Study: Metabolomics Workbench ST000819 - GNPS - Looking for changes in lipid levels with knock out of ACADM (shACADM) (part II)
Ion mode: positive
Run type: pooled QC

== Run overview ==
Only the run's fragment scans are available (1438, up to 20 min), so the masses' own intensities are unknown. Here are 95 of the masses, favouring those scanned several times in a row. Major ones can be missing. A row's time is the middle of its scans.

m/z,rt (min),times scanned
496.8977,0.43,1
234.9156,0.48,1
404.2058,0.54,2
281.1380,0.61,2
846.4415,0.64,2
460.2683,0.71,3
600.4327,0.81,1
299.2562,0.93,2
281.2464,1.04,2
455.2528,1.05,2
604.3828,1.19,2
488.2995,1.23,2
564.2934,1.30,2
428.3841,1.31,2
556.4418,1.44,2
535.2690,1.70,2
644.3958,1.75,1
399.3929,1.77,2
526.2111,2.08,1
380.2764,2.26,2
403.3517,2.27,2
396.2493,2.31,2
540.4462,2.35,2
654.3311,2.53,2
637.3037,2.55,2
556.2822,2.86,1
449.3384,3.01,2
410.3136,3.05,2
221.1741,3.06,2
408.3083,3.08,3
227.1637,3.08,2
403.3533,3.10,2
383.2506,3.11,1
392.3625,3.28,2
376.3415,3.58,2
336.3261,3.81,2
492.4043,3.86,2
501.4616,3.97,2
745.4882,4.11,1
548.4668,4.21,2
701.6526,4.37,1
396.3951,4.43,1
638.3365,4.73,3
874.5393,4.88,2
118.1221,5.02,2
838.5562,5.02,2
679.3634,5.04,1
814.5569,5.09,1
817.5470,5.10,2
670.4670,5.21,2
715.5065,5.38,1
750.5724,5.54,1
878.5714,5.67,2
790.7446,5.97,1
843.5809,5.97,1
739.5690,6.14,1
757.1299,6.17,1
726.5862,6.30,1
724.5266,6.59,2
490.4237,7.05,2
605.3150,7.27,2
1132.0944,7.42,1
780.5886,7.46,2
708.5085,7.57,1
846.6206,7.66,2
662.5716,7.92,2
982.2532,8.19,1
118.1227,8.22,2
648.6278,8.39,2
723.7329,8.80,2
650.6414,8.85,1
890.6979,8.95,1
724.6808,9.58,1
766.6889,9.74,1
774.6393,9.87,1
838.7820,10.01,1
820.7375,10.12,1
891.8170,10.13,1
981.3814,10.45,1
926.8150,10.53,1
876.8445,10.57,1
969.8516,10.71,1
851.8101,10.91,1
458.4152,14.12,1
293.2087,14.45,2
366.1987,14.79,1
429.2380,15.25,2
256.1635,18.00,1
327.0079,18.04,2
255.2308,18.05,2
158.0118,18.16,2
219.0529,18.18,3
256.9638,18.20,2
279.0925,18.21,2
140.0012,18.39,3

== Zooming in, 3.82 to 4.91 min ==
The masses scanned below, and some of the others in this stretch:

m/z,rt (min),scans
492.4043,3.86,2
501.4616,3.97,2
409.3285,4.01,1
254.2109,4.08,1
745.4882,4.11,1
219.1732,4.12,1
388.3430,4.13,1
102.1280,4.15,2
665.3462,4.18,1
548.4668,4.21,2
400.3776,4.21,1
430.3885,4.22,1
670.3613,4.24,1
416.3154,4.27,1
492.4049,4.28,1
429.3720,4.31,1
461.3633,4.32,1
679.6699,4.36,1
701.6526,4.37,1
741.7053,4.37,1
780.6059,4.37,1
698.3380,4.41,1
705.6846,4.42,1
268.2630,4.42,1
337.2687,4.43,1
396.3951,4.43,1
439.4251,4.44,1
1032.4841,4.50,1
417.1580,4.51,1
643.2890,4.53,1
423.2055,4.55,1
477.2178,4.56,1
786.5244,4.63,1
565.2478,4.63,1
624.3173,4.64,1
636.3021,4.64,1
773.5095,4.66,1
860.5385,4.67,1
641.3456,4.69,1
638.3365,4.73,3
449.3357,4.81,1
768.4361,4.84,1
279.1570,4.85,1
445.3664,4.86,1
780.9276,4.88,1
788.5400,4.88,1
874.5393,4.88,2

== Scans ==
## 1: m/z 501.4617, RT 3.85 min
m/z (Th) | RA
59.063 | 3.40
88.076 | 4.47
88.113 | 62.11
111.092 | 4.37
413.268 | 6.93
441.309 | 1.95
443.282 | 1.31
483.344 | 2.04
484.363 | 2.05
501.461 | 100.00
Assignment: Fragments with one fitting formula: 111.092 C6H11N2+, 88.076 C4H10NO+.

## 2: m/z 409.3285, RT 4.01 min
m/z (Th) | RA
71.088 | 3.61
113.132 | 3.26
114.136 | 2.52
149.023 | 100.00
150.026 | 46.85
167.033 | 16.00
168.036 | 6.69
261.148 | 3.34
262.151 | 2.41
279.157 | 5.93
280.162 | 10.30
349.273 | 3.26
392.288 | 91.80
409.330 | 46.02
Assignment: Ion formula C23H46NaO4+; adduct and structure open. Another ion of the same compound would help confirm this.

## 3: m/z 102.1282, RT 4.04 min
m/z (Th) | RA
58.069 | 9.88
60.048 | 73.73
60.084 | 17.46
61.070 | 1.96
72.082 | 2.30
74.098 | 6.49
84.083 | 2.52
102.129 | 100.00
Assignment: Tentative composition C6H16N+.

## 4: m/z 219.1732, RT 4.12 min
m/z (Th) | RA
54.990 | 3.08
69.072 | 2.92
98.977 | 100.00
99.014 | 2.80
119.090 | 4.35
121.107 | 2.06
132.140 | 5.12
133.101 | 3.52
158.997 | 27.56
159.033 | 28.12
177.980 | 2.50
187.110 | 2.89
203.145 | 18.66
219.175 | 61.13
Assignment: Tentative composition C15H23O+. This spectrum alone may not be enough to confirm it. Much of the strong signal is not assigned to this ion.

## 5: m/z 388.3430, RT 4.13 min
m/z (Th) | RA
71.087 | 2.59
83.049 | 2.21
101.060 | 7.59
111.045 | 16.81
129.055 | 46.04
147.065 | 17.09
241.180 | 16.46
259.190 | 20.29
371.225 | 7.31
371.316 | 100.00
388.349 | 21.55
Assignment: Likely Di(2-ethylhexyl) adipate, CCCCC(CC)COC(=O)CCCCC(=O)OCC(CC)CCCC (C22H42O4, [M+NH4]+). (p = 0.85). Class: Fatty Acyls.
Peak formulas, by exact mass: 101.060: C5H9O2+ | 111.045: C6H7O2+ | 129.055: C6H9O3+ | 147.065: C6H11O4+ | 259.190: C14H27O4+ (*OC(=O)CCCCC(=O)OCC(CC)CCCC) | 371.316: C22H43O4+ (NH3 lost)
Possible structures for C22H42O4 [M+NH4]+ (probability): 0.85 Di(2-ethylhexyl) adipate, CCCCC(CC)COC(=O)CCCCC(=O)OCC(CC)CCCC | 0.07 Dioctyl adipate, CCCCCCCCOC(=O)CCCCC(=O)OCCCCCCCC | 0.08 none of these

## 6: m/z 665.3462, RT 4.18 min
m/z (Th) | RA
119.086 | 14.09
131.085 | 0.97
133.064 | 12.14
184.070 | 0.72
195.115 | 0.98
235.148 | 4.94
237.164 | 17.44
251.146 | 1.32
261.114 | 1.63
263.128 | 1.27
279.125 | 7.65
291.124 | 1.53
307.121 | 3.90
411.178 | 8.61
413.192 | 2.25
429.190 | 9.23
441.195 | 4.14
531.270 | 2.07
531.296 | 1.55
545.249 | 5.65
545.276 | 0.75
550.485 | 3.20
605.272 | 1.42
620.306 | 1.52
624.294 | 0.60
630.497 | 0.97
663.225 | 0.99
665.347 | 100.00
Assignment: Fragments with one fitting formula: 131.085 C10H11+, 119.086 C9H11+.

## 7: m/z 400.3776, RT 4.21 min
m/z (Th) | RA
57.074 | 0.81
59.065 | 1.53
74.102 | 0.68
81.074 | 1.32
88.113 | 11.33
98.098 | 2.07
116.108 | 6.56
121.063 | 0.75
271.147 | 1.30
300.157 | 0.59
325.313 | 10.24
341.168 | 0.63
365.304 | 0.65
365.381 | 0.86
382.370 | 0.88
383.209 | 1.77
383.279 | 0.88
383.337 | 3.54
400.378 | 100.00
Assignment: C24H50NO3+; most likely C24H49NO3 as [M+H]+. No structure assigned.

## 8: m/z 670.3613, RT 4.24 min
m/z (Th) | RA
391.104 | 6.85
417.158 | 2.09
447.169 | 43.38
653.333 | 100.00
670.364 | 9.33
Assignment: Formula candidates: C34H56NO10S+ 0.18.

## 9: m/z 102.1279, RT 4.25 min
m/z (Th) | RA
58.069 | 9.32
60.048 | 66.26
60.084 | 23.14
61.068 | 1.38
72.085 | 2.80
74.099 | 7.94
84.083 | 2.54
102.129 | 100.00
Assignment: Tentative composition C6H16N+.

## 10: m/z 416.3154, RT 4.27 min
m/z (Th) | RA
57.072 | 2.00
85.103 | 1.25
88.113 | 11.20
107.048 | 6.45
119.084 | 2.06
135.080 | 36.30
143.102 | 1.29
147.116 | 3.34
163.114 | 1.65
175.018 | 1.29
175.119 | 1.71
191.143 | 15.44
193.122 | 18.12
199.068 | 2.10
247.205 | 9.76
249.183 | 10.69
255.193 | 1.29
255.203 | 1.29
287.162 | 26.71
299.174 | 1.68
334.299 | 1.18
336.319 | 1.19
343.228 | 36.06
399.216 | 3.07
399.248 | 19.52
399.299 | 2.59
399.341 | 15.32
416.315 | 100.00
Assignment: Fragments with one fitting formula: 147.116 C11H15+, 88.113 C5H14N+.

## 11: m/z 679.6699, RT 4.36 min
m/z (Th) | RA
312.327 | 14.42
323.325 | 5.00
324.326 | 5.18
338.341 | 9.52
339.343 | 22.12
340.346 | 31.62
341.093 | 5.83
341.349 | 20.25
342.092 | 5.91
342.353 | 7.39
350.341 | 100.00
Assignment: Tentative composition C43H87N2O3+. A better scan would help confirm this. (p = 0.71).
Peak formulas, by exact mass: 312.327: C20H42NO+ | 324.326: C21H42NO+ | 338.341: C22H44NO+ | 350.341: C23H44NO+

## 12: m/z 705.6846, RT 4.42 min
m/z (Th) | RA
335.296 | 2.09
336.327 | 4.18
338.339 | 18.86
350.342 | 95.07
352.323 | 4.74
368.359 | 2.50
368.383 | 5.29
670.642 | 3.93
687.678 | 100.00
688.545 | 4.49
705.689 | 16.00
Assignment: Formula candidates: C45H89N2O3+ 0.77. Top candidate: [M+H]+ of C45H88N2O3. Under C45H89N2O3+: fragments: 687.678 C45H87N2O2+, 352.323 C22H42NO2+, 350.342 C23H44NO+, 336.327 C22H42NO+. Mass differences fit H2O to 687.678.

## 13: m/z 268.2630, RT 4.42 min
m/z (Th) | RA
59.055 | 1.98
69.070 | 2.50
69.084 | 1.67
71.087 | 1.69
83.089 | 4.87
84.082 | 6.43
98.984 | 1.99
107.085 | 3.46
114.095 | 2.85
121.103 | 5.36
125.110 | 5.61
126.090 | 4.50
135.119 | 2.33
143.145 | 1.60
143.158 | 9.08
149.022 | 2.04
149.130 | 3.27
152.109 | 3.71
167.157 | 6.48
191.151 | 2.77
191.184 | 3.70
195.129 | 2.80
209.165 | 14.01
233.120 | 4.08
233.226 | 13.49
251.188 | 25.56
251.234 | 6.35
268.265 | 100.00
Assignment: Tentative composition C17H34NO+.

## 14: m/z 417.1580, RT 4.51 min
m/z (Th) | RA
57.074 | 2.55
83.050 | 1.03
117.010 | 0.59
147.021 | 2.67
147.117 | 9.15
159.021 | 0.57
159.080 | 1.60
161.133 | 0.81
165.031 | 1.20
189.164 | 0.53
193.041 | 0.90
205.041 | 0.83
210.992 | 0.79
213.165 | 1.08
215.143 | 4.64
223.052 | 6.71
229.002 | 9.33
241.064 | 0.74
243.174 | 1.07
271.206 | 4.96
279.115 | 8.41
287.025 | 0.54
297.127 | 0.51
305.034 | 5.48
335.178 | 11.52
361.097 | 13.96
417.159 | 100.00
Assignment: Likely CC(C)(C)c1ccc(OP2OCC3(COP(O)OC3)CO2)c(C(C)(C)C)c1 (C19H30O6P2, [M+H]+). (p = 0.79).
Peak formulas, by exact mass: 147.021: C5H8O3P+ | 147.117: C11H15+ | 159.021: C6H8O3P+ | 159.080: C11H11O+ | 161.133: C12H17+ | 210.992: C5H9O5P2+ (*P1OCC2(CO1)COP(O)OC2) | 213.165: C16H21+ | 215.143: C15H19O+ | 223.052: C11H12O3P+ | 229.002: C5H11O6P2+ (*OP1OCC2(COP(O)OC2)CO1) | 243.174: C17H23O+ | 279.115: C15H20O3P+ | 305.034: C11H15O6P2+ | 335.178: C19H28O3P+ (H3O3P lost) | 361.097: C15H23O6P2+ (C4H8 lost) | 417.159: precursor
Possible structures for C19H30O6P2 [M+H]+ (probability): 0.79 CC(C)(C)c1ccc(OP2OCC3(COP(O)OC3)CO2)c(C(C)(C)C)c1 | 0.21 none of these

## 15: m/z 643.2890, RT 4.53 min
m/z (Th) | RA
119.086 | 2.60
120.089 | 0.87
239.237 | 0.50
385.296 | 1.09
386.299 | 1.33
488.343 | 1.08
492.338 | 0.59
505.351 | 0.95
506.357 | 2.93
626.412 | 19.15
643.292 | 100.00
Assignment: Tentative composition C33H50NaO7P2+. Another ion of the same compound would help confirm this.

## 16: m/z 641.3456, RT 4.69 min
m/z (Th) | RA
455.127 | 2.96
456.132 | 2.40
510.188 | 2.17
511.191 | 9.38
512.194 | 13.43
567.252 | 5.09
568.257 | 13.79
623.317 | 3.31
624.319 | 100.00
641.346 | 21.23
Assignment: Mass differences fit NH3 to 624.319.

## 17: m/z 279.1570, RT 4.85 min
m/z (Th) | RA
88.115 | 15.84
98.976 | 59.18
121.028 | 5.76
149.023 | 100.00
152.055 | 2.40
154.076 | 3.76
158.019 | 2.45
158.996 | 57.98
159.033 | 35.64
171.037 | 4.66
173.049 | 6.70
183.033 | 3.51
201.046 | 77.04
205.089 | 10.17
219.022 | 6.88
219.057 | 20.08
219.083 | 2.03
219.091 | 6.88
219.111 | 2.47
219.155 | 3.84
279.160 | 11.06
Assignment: Likely calcium adduct ion: CaC10H27N2O4+. (p = 0.73)

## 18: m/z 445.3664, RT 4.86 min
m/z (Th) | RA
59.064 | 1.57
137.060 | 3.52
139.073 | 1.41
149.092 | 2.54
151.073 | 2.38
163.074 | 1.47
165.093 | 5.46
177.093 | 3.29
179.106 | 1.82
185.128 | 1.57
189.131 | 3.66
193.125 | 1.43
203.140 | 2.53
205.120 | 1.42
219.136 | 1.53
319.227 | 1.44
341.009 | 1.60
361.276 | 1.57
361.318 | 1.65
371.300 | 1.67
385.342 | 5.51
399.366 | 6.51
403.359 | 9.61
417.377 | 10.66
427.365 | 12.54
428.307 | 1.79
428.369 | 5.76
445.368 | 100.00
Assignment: Tentative composition C29H49O3+. This spectrum alone may not be enough to confirm it.

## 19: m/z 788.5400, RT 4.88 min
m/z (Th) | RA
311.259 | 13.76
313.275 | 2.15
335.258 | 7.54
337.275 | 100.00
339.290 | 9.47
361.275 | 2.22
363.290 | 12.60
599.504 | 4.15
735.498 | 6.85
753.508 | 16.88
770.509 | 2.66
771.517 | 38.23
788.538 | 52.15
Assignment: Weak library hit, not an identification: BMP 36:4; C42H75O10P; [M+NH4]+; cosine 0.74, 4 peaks. Mass differences fit NH3 to 771.517, H2O + NH3 to 753.508.

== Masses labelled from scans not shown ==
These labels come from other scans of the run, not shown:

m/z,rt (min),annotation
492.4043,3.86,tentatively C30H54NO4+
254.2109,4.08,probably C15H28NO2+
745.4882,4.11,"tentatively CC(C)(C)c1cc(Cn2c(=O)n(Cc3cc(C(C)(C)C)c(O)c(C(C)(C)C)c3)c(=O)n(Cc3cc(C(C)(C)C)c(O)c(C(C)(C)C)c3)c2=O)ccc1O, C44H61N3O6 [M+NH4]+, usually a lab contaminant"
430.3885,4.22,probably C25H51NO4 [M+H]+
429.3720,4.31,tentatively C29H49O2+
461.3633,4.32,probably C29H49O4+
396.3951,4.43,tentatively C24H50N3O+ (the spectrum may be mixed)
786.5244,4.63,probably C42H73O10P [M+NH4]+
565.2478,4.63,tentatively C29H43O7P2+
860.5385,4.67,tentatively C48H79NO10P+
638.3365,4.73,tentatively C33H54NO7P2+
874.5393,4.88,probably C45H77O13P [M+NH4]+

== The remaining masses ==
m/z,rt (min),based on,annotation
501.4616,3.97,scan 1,no label
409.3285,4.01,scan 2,probably C23H46NaO4+
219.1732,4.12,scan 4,tentatively C15H23O+ (the spectrum may be mixed)
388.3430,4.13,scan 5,"likely Di(2-ethylhexyl) adipate, C22H42O4 [M+NH4]+, usually a lab contaminant"
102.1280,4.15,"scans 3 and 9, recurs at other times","tentatively C6H16N+ (perhaps background, or a peak's tail)"
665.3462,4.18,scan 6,no label
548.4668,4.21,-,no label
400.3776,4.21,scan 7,probably C24H49NO3 [M+H]+
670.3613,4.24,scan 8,no label
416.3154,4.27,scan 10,no label
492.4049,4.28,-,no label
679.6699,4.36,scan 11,tentatively C43H87N2O3+
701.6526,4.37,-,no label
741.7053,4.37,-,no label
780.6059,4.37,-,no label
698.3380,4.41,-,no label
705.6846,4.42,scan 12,no label
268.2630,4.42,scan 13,tentatively C17H34NO+
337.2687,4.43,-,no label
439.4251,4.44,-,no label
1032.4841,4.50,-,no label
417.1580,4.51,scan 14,"likely CC(C)(C)c1ccc(OP2OCC3(COP(O)OC3)CO2)c(C(C)(C)C)c1, C19H30O6P2 [M+H]+, usually a lab contaminant"
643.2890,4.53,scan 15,tentatively C33H50NaO7P2+
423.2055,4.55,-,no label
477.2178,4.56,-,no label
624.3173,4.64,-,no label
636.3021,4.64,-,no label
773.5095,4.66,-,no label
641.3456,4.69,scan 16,no label
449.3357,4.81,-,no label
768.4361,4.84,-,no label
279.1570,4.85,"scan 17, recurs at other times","probably a calcium adduct ion (perhaps background, or a peak's tail)"
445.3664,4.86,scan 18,tentatively C29H49O3+
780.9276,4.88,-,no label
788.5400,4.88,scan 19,no label